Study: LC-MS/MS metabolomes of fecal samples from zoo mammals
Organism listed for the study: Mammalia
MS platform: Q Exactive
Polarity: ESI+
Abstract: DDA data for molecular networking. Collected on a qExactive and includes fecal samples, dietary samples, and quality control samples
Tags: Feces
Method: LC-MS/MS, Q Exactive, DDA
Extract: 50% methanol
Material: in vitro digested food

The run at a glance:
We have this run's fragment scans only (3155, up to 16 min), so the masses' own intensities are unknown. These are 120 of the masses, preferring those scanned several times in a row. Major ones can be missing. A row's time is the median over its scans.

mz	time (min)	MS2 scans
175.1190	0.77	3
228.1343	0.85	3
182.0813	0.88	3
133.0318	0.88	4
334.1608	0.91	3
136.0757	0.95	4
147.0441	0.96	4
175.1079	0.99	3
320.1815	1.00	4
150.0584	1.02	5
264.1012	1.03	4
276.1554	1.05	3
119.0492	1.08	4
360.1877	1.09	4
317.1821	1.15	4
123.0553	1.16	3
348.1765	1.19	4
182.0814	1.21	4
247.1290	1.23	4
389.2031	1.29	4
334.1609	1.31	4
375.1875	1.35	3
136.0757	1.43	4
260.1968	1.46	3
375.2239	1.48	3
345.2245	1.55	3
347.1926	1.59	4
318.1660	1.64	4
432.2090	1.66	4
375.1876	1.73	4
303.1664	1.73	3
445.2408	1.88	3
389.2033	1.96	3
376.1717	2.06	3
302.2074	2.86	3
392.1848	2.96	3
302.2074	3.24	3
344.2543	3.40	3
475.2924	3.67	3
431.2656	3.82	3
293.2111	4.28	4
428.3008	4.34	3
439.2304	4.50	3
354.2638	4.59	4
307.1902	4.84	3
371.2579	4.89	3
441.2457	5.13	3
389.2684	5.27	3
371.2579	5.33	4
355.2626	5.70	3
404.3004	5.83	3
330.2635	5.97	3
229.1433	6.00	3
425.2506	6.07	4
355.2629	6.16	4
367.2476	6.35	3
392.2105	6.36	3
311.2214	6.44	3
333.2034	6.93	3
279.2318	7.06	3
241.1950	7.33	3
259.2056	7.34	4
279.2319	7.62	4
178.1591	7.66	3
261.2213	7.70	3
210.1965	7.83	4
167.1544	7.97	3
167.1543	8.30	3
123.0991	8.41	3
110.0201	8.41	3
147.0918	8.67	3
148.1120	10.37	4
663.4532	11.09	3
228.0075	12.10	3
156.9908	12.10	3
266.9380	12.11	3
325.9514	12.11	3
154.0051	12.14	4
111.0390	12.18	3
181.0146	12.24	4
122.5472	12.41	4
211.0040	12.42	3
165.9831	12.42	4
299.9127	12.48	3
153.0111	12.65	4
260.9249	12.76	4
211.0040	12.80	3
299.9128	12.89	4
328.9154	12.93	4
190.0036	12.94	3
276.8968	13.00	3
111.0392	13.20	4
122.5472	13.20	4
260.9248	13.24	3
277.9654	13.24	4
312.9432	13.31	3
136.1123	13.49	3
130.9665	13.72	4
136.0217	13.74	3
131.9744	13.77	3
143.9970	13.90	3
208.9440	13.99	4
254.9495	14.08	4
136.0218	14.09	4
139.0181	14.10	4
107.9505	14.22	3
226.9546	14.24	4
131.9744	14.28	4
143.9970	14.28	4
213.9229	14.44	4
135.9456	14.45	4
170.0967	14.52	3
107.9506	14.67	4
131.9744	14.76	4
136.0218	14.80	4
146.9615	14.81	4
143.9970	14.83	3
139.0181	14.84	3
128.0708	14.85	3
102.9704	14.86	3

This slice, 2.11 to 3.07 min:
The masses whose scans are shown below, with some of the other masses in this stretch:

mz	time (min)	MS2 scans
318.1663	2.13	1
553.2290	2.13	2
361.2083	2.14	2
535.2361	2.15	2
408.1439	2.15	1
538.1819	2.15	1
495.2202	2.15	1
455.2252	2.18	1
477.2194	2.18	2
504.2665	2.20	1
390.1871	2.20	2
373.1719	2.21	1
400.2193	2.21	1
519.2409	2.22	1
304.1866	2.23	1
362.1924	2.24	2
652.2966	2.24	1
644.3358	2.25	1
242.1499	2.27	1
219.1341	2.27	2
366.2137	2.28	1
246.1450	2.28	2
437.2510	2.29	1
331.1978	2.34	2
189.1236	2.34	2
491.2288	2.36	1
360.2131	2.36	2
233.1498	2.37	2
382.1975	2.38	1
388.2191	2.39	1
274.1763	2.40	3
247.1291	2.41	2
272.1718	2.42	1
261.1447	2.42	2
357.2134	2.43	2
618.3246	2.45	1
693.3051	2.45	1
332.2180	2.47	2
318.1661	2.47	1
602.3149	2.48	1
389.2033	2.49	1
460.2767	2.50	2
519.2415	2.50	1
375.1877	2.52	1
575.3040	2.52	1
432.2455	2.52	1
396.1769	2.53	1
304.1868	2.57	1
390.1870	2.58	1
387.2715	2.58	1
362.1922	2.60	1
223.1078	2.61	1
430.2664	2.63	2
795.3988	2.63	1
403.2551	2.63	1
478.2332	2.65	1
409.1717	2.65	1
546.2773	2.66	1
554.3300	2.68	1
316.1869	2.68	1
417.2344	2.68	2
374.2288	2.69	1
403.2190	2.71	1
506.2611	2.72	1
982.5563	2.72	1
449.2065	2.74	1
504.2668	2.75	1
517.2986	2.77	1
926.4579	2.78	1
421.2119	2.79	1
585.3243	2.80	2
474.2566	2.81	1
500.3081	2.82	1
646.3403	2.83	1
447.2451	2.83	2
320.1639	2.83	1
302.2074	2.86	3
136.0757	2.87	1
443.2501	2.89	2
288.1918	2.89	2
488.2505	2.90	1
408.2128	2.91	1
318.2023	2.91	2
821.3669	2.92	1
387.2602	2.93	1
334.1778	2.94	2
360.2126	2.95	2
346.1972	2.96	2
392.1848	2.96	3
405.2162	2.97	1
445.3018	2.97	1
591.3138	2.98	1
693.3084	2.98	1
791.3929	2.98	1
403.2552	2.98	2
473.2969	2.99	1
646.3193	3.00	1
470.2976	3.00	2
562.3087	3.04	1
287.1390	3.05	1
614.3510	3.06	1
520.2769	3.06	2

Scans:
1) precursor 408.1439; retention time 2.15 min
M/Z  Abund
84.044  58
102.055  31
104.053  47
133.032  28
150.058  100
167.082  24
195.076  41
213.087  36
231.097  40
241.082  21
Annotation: Fragments: 195.076 C9H11N2O3+, 150.058 C5H12NO2S+, 104.053 C4H10NS+, 84.044 C4H6NO+. [M+H]+ of C15H25N3O8S; a weak lead is Glu-Glu-Met, CSCCC(NC(=O)C(CCC(=O)O)NC(=O)C(N)CCC(=O)O)C(=O)O or something close to it.

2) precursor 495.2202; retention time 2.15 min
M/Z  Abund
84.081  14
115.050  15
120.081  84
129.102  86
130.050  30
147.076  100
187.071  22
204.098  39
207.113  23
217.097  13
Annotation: Best ion formula, uncertain: C21H31N6O8+. Likely class: Polypeptides.
Structure candidates for C21H30N6O8 [M+H]+, most likely first: NC(=O)CCC(NC(=O)C(CC(N)=O)NC(=O)C(CO)NC(=O)C(N)Cc1ccccc1)C(=O)O (in silico) (6%); NC(=O)CCC(NC(=O)C(CC(N)=O)NC(=O)C(Cc1ccccc1)NC(=O)C(N)CO)C(=O)O (in silico) (4%); none of these (90%)

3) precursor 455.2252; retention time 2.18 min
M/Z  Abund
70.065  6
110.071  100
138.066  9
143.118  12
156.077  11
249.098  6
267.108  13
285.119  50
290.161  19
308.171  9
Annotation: Fragment formulas: 285.119 C11H17N4O5+, 110.071 C5H8N3+. Ion C19H31N6O7+, likely [M+H]+ of C19H30N6O7; structure open. Likely class: Polypeptides.

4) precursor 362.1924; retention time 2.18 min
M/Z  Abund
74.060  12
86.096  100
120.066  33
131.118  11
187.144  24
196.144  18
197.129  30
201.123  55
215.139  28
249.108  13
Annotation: Ion C15H28N3O7+, likely [M+H]+ of C15H27N3O7; structure open.

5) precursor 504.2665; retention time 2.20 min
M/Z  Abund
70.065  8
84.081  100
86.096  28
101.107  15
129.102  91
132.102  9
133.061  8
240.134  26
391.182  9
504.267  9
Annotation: Ion C21H38N5O9+, likely [M+H]+ of C21H37N5O9; structure open. Likely class: Polypeptides.

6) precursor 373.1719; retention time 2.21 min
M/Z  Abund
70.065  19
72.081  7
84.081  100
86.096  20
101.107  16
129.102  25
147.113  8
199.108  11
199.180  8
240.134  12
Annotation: Best ion formula, uncertain: C15H25N4O7+.

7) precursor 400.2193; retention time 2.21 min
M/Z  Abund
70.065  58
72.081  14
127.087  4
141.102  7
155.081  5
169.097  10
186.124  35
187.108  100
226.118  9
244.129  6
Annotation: Fragments: 187.108 C8H15N2O3+, 70.065 C4H8N+. Ion C17H30N5O6+, likely [M+H]+ of C17H29N5O6; structure open.
Structure candidates for C17H29N5O6 [M+H]+, most likely first: CC(NC(=O)C1CCCN1C(=O)C(NC(=O)C(N)CC(N)=O)C(C)C)C(=O)O (in silico) (18%); none of these (82%)

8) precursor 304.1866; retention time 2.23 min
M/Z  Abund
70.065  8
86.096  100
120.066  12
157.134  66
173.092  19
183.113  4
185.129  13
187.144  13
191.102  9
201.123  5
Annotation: Assigned product ions: 173.092 C7H13N2O3+, 157.134 C8H17N2O+, 86.096 C5H12N+. Ion C13H26N3O5+, likely [M+H]+ of C13H25N3O5; structure open. Likely class: Polypeptides.

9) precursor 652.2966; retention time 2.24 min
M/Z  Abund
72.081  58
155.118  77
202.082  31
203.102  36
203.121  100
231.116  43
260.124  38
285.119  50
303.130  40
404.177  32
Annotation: By mass alone: 155.118 C8H15N2O+, 72.081 C4H10N+.

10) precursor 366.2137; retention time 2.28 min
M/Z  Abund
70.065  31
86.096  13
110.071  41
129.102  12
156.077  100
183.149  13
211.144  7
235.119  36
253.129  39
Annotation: [M+H]+ of C17H27N5O4; a weak lead is CC(C)CC(N)C(=O)N1CCCC1C(=O)NC(Cc1cnc[nH]1)C(=O)O or something close to it.
Structure candidates for C17H27N5O4 [M+H]+, most likely first: CC(C)CC(N)C(=O)N1CCCC1C(=O)NC(Cc1cnc[nH]1)C(=O)O (45%); CCC(C)C(N)C(=O)N1CCCC1C(=O)NC(Cc1cnc[nH]1)C(=O)O (6%); none of these (49%)

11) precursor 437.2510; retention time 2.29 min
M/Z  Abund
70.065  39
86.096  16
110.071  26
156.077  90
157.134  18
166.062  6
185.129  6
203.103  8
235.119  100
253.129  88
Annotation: Fragment formulas: 235.119 C11H15N4O2+, 156.077 C6H10N3O2+. Ion C20H33N6O5+, likely [M+H]+ of C20H32N6O5; structure open. Likely class: Polypeptides.
Structure candidates for C20H32N6O5 [M+H]+, most likely first: CCC(C)C(NC(=O)C(C)N)C(=O)N1CCCC1C(=O)NC(Cc1cnc[nH]1)C(=O)O (in silico) (8%); CC(C)CC(NC(=O)C(C)N)C(=O)N1CCCC1C(=O)NC(Cc1cnc[nH]1)C(=O)O (in silico) (7%); none of these (85%)

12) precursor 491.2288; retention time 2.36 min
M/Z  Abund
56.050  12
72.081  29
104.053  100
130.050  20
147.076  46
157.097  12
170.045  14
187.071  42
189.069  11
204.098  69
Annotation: Fragment formulas: 204.098 C7H14N3O4+, 187.071 C7H11N2O4+, 147.076 C5H11N2O3+, 130.050 C5H8NO3+, 104.053 C4H10NS+, 72.081 C4H10N+. Ion C19H35N6O7S+, likely [M+H]+ of C19H34N6O7S; structure open. Likely class: Polypeptides.
Structure candidates for C19H34N6O7S [M+H]+, most likely first: CSCCC(NC(=O)CNC(=O)C(N)C(C)C)C(=O)NCC(=O)NC(CCC(N)=O)C(=O)O (12%); CSCCC(NC(=O)C(NC(=O)CN)C(C)C)C(=O)NCC(=O)NC(CCC(N)=O)C(=O)O (in silico) (7%); none of these (81%)

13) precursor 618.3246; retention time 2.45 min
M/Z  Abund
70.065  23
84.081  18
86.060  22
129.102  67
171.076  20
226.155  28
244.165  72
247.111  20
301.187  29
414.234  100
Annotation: Likely NCCCCC(NC(=O)C1CCCN1C(=O)CNC(=O)C1CC(O)CN1C(=O)C(Cc1ccccc1)NC(=O)CN)C(=O)O or a close isomer (C29H43N7O8, [M+H]+). Likely class: Carboxylic acids and derivatives.

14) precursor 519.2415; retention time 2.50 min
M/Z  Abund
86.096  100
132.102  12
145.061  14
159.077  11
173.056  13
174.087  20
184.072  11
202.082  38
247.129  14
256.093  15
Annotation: By mass alone: 174.087 C6H12N3O3+, 173.056 C6H9N2O4+, 145.061 C5H9N2O3+, 132.102 C6H14NO2+, 86.096 C5H12N+. Candidate ion formulas, none certain: C20H35N6O10+, score 0.14.

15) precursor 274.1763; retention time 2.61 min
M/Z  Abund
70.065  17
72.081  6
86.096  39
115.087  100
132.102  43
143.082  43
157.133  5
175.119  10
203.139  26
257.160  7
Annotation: Fragments: 143.082 C6H11N2O2+, 132.102 C6H14NO2+, 115.087 C5H11N2O+. Ion C12H24N3O4+, likely [M+H]+ of C12H23N3O4; structure open.
Structure candidates for C12H23N3O4 [M+H]+, most likely first: Ala-Ala-Leu, CC(C)CC(NC(=O)C(C)NC(=O)C(C)N)C(=O)O (19%); Ala-Ala-Ile, CCC(C)C(NC(=O)C(C)NC(=O)C(C)N)C(=O)O (14%); none of these (67%)

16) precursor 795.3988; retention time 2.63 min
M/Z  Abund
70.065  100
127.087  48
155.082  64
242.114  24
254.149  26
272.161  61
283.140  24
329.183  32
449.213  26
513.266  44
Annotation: By mass alone: 155.082 C7H11N2O2+, 127.087 C6H11N2O+, 70.065 C4H8N+. Possible markers: 70.065 (proline immonium).

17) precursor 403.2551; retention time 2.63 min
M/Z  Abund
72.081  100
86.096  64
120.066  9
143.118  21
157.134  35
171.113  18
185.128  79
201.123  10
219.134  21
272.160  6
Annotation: Fragment formulas: 185.128 C9H17N2O2+, 72.081 C4H10N+. Ion C18H35N4O6+, likely [M+H]+ of C18H34N4O6; structure open. Likely class: Polypeptides.

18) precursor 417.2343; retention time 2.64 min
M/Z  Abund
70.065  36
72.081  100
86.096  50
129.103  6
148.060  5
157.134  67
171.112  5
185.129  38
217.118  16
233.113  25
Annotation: Fragments: 157.134 C8H17N2O+, 86.096 C5H12N+, 72.081 C4H10N+. Ion C18H33N4O7+, likely [M+H]+ of C18H32N4O7; structure open. Likely class: Polypeptides.
Structure candidates for C18H32N4O7 [M+H]+, most likely first: CC(C)CC(NC(=O)C(C)N)C(=O)NC(C(=O)NC(CC(=O)O)C(=O)O)C(C)C (in silico) (7%); CCC(C)C(NC(=O)C(C)N)C(=O)NC(C(=O)NC(CC(=O)O)C(=O)O)C(C)C (in silico) (3%); none of these (90%)

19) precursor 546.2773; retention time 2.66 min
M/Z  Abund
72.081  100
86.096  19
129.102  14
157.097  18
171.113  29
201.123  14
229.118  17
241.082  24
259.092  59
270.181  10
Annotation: Assigned ions: 259.092 C10H15N2O6+, 241.082 C10H13N2O5+, 171.113 C8H15N2O2+, 157.097 C7H13N2O2+, 86.096 C5H12N+, 72.081 C4H10N+. Best ion formula, uncertain: C23H40N5O10+.
Structure candidates for C23H39N5O10 [M+H]+, most likely first: CC(C)CC(NC(=O)CNC(=O)C(N)C(C)C)C(=O)NC(CCC(=O)O)C(=O)NC(CCC(=O)O)C(=O)O (in silico) (11%); none of these (89%)

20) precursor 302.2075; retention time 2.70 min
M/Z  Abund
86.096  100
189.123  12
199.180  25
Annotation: Assigned ions: 199.180 C11H23N2O+, 189.123 C8H17N2O3+, 86.096 C5H12N+. Ion C14H28N3O4+, likely [M+H]+ of C14H27N3O4; structure open.

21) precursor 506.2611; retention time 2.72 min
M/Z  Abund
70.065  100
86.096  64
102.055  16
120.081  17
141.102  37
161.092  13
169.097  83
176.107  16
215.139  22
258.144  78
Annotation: Composition C24H36N5O7+; not identified further. A better scan would help confirm this.

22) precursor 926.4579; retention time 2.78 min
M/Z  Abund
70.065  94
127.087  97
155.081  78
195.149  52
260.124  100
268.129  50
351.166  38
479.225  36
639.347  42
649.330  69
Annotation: By mass alone: 155.081 C7H11N2O2+, 127.087 C6H11N2O+, 70.065 C4H8N+. Possible markers: 70.065 (proline immonium).

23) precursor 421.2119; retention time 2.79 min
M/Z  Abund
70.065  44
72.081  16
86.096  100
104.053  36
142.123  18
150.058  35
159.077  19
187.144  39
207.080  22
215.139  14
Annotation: Assigned ions: 187.144 C9H19N2O2+, 104.053 C4H10NS+, 86.096 C5H12N+, 70.065 C4H8N+. Best ion formula, uncertain: C17H33N4O6S+.

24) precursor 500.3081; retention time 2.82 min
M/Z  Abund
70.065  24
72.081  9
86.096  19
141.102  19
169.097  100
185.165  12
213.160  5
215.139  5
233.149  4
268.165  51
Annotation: Best ion formula, uncertain: C23H42N5O7+. A better scan would help confirm this.

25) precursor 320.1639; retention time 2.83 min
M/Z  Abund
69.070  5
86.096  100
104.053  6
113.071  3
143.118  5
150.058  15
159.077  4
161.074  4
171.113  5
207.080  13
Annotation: Fragments: 207.080 C7H15N2O3S+, 150.058 C5H12NO2S+, 86.096 C5H12N+. Ion C13H26N3O4S+, likely [M+H]+ of C13H25N3O4S; structure open. Likely class: Carboxylic acids and derivatives.
Structure candidates for C13H25N3O4S [M+H]+, most likely first: Ile-Gly-Met, CCC(C)C(N)C(=O)NCC(=O)NC(CCSC)C(=O)O (49%); none of these (51%)

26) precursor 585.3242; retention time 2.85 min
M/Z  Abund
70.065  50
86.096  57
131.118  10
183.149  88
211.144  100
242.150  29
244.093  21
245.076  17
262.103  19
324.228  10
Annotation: Ion C26H45N6O9+, likely [M+H]+ of C26H44N6O9; structure open.

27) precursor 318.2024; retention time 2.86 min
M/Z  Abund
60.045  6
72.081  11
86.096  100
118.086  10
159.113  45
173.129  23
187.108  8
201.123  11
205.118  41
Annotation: Fragments: 205.118 C8H17N2O4+, 201.123 C9H17N2O3+, 173.129 C8H17N2O2+, 159.113 C7H15N2O2+, 86.096 C5H12N+, 72.081 C4H10N+. Ion C14H28N3O5+, likely [M+H]+ of C14H27N3O5; structure open. Likely class: Polypeptides.

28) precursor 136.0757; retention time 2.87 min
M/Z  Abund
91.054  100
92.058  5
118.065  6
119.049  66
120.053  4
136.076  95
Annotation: Composition C8H10NO+; not identified further. May be an in-source fragment.

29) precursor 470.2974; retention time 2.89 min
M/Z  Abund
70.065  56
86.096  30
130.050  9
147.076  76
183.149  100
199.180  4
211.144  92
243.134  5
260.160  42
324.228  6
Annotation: Ion C22H40N5O6+, likely [M+H]+ of C22H39N5O6; structure open. Likely class: Polypeptides.

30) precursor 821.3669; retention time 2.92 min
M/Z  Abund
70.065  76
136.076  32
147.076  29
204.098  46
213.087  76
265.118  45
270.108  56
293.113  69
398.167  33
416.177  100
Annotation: Ion C36H53N8O14+, likely [M+H]+ of C36H52N8O14; structure open. Likely class: Polypeptides.

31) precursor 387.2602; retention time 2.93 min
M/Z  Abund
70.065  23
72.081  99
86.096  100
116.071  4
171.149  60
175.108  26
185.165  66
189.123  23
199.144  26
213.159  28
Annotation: Peaks explained: 185.165 C10H21N2O+, 86.096 C5H12N+, 72.081 C4H10N+. Ion C18H35N4O5+, likely [M+H]+ of C18H34N4O5; structure open. Likely class: Polypeptides.

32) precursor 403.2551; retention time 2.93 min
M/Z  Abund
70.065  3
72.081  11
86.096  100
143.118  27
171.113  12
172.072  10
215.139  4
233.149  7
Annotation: Assigned ions: 233.149 C10H21N2O4+, 172.072 C6H10N3O3+, 171.113 C8H15N2O2+, 143.118 C7H15N2O+, 86.096 C5H12N+, 72.081 C4H10N+. Ion C18H35N4O6+, likely [M+H]+ of C18H34N4O6; structure open. Likely class: Polypeptides.

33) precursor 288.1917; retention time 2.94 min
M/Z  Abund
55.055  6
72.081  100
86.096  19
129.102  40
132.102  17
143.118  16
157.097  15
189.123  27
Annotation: Fragment formulas: 189.123 C8H17N2O3+, 143.118 C7H15N2O+, 132.102 C6H14NO2+, 129.102 C6H13N2O+, 86.096 C5H12N+, 72.081 C4H10N+. Ion C13H26N3O4+, likely [M+H]+ of C13H25N3O4; structure open. Likely class: Polypeptides.
Structure candidates for C13H25N3O4 [M+H]+, most likely first: Val-Gly-Ile, CCC(C)C(NC(=O)CNC(=O)C(N)C(C)C)C(=O)O (36%); Val-Gly-Leu, CC(C)CC(NC(=O)CNC(=O)C(N)C(C)C)C(=O)O (9%); none of these (55%)

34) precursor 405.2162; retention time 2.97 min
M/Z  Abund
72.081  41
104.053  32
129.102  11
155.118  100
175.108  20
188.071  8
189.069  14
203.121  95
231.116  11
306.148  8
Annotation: Assigned product ions: 203.121 C9H19N2OS+, 155.118 C8H15N2O+. Ion C17H33N4O5S+, likely [M+H]+ of C17H32N4O5S; structure open. Likely class: Polypeptides.
Structure candidates for C17H32N4O5S [M+H]+, most likely first: CSCCC(NC(=O)C(N)C(C)C)C(=O)NCC(=O)NC(C(=O)O)C(C)C (in silico) (17%); none of these (83%)

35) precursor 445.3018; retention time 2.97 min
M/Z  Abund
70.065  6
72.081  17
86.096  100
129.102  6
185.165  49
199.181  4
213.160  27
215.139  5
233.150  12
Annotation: Fragment formulas: 213.160 C11H21N2O2+, 185.165 C10H21N2O+, 86.096 C5H12N+, 72.081 C4H10N+. Ion C21H41N4O6+, likely [M+H]+ of C21H40N4O6; structure open.

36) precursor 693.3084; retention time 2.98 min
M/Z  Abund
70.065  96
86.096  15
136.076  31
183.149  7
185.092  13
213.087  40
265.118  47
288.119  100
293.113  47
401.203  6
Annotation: Fragments: 293.113 C14H17N2O5+, 288.119 C11H18N3O6+, 265.118 C13H17N2O4+, 70.065 C4H8N+. Ion C31H45N6O12+, likely [M+H]+ of C31H44N6O12; structure open. Likely class: Polypeptides.

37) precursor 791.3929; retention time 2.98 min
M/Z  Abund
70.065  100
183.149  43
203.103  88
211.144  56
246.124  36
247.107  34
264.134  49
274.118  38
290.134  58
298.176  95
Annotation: Peaks explained: 298.176 C14H24N3O4+, 290.134 C11H20N3O6+, 264.134 C13H18N3O3+, 211.144 C11H19N2O2+, 203.103 C8H15N2O4+, 70.065 C4H8N+. Ion C36H55N8O12+, likely [M+H]+ of C36H54N8O12; structure open. Likely class: Polypeptides.
Structure candidates for C36H54N8O12 [M+H]+, most likely first: CC(C)CC(NC(=O)C1CCCN1C(=O)C(Cc1ccc(O)cc1)NC(=O)C(N)CCC(N)=O)C(=O)NC(CO)C(=O)N1CCCC1C(=O)NC(CO)C(=O)O (in silico) (8%); CCC(C)C(NC(=O)C1CCCN1C(=O)C(Cc1ccc(O)cc1)NC(=O)C(N)CCC(N)=O)C(=O)NC(CO)C(=O)N1CCCC1C(=O)NC(CO)C(=O)O (in silico) (4%); none of these (88%)

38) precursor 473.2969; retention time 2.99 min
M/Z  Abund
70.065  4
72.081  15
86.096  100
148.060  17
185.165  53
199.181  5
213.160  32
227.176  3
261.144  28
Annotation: Ion C22H41N4O7+, likely [M+H]+ of C22H40N4O7; structure open.

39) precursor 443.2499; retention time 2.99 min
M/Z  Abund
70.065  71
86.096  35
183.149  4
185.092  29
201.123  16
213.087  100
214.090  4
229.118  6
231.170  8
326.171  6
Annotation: Ion C20H35N4O7+, likely [M+H]+ of C20H34N4O7; structure open. Likely class: Polypeptides.
Structure candidates for C20H34N4O7 [M+H]+, most likely first: CC(C)CC(NC(=O)C(CC(=O)O)NC(=O)C1CCCN1)C(=O)NC(C(=O)O)C(C)C (in silico) (6%); CCC(C)C(NC(=O)C(CC(=O)O)NC(=O)C1CCCN1)C(=O)NC(C(=O)O)C(C)C (in silico) (4%); none of these (90%)

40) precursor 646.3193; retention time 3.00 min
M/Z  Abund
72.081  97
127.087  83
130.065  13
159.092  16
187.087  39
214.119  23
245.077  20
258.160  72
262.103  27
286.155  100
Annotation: Ion C30H44N7O9+, likely [M+H]+ of C30H43N7O9; structure open. Likely class: Polypeptides.
Structure candidates for C30H43N7O9 [M+H]+, most likely first: CC(C)C(N)C(=O)NC(Cc1c[nH]c2ccccc12)C(=O)NC(C(=O)NC(CC(N)=O)C(=O)NC(CCC(=O)O)C(=O)O)C(C)C (in silico) (21%); none of these (79%)

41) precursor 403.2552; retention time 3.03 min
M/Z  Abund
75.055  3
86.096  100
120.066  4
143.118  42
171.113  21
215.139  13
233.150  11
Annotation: Fragments: 143.118 C7H15N2O+, 86.096 C5H12N+. Ion C18H35N4O6+, likely [M+H]+ of C18H34N4O6; structure open. Likely class: Polypeptides.

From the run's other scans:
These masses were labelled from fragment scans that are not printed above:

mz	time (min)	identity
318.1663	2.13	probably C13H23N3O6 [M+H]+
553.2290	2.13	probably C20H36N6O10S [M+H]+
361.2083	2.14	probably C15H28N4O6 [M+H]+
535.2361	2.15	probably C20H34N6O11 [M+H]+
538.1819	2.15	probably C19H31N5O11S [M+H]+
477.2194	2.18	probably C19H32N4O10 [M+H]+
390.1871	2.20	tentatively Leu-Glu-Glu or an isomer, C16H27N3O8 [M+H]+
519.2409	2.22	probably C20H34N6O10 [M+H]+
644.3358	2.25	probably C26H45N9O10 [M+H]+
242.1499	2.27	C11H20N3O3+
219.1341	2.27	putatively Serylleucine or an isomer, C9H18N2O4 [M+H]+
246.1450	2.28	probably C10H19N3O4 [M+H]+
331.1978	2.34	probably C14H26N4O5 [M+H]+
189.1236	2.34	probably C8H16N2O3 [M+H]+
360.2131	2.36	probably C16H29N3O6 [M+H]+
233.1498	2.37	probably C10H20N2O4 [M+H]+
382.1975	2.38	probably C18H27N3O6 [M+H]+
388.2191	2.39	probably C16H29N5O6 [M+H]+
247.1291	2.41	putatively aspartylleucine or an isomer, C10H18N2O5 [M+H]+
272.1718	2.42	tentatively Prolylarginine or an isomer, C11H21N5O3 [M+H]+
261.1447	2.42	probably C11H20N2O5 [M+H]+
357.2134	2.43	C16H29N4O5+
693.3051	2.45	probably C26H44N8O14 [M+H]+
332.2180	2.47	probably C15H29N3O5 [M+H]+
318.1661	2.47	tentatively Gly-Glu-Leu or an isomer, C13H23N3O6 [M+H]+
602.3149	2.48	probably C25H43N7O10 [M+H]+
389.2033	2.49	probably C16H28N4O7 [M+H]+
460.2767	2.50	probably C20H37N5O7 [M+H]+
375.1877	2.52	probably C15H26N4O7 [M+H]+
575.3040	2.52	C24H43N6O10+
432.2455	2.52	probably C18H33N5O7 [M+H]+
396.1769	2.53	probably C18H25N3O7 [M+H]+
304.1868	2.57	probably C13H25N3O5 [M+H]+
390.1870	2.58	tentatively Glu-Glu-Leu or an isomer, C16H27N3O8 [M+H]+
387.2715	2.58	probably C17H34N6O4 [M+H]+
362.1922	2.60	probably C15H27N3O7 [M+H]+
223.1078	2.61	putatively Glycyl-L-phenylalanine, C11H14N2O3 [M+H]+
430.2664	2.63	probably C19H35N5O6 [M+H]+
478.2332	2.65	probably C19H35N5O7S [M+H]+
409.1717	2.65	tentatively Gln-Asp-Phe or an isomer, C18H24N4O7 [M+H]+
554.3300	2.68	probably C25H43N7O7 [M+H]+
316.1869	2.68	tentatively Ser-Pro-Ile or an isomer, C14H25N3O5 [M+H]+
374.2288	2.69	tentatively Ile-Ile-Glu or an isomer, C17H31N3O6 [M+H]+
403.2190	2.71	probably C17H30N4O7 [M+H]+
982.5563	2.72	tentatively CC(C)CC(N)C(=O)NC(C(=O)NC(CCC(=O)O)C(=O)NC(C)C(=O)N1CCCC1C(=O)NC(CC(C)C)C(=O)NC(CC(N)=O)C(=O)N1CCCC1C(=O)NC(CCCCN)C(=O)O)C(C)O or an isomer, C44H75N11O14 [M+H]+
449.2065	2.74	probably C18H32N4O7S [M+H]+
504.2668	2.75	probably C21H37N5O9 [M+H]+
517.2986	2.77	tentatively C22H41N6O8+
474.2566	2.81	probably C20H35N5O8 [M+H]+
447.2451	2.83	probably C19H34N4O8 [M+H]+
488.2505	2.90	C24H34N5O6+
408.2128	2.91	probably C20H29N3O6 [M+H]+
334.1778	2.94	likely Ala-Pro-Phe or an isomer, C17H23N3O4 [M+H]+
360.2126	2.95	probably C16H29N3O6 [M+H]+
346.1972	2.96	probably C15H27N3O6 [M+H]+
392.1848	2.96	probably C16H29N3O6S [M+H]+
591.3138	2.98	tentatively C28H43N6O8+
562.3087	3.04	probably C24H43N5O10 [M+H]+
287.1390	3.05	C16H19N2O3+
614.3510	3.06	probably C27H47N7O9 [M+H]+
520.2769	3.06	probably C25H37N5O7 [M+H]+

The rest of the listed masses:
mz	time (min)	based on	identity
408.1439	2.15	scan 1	tentatively Glu-Glu-Met or an isomer, C15H25N3O8S [M+H]+
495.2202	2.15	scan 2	tentatively C21H31N6O8+
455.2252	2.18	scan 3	probably C19H30N6O7 [M+H]+
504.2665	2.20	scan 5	probably C21H37N5O9 [M+H]+
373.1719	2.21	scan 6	tentatively C15H25N4O7+
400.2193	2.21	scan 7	probably C17H29N5O6 [M+H]+
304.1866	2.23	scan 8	probably C13H25N3O5 [M+H]+
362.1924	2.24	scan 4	probably C15H27N3O7 [M+H]+
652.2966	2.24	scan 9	no label
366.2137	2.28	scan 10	tentatively CC(C)CC(N)C(=O)N1CCCC1C(=O)NC(Cc1cnc[nH]1)C(=O)O or an isomer, C17H27N5O4 [M+H]+
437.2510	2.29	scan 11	probably C20H32N6O5 [M+H]+
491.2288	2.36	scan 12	probably C19H34N6O7S [M+H]+
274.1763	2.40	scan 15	probably C12H23N3O4 [M+H]+
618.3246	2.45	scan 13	likely NCCCCC(NC(=O)C1CCCN1C(=O)CNC(=O)C1CC(O)CN1C(=O)C(Cc1ccccc1)NC(=O)CN)C(=O)O or an isomer, C29H43N7O8 [M+H]+
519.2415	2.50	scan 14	no label
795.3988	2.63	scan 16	no label
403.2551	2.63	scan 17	probably C18H34N4O6 [M+H]+
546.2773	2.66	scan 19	tentatively C23H40N5O10+
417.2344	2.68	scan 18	probably C18H32N4O7 [M+H]+
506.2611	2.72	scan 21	probably C24H36N5O7+
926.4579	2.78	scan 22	no label
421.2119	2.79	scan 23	tentatively C17H33N4O6S+
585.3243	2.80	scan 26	probably C26H44N6O9 [M+H]+
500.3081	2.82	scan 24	tentatively C23H42N5O7+
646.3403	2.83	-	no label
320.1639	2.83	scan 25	probably C13H25N3O4S [M+H]+
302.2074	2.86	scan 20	probably C14H27N3O4 [M+H]+
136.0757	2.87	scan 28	C8H10NO+
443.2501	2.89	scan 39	probably C20H34N4O7 [M+H]+
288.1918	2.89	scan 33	probably C13H25N3O4 [M+H]+
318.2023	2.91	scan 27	probably C14H27N3O5 [M+H]+
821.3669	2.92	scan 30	probably C36H52N8O14 [M+H]+
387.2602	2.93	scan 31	probably C18H34N4O5 [M+H]+
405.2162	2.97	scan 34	probably C17H32N4O5S [M+H]+
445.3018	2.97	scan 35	probably C21H40N4O6 [M+H]+
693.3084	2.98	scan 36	probably C31H44N6O12 [M+H]+
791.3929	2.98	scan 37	probably C36H54N8O12 [M+H]+
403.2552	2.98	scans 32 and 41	probably C18H34N4O6 [M+H]+
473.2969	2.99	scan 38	probably C22H40N4O7 [M+H]+
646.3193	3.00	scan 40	probably C30H43N7O9 [M+H]+
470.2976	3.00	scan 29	probably C22H39N5O6 [M+H]+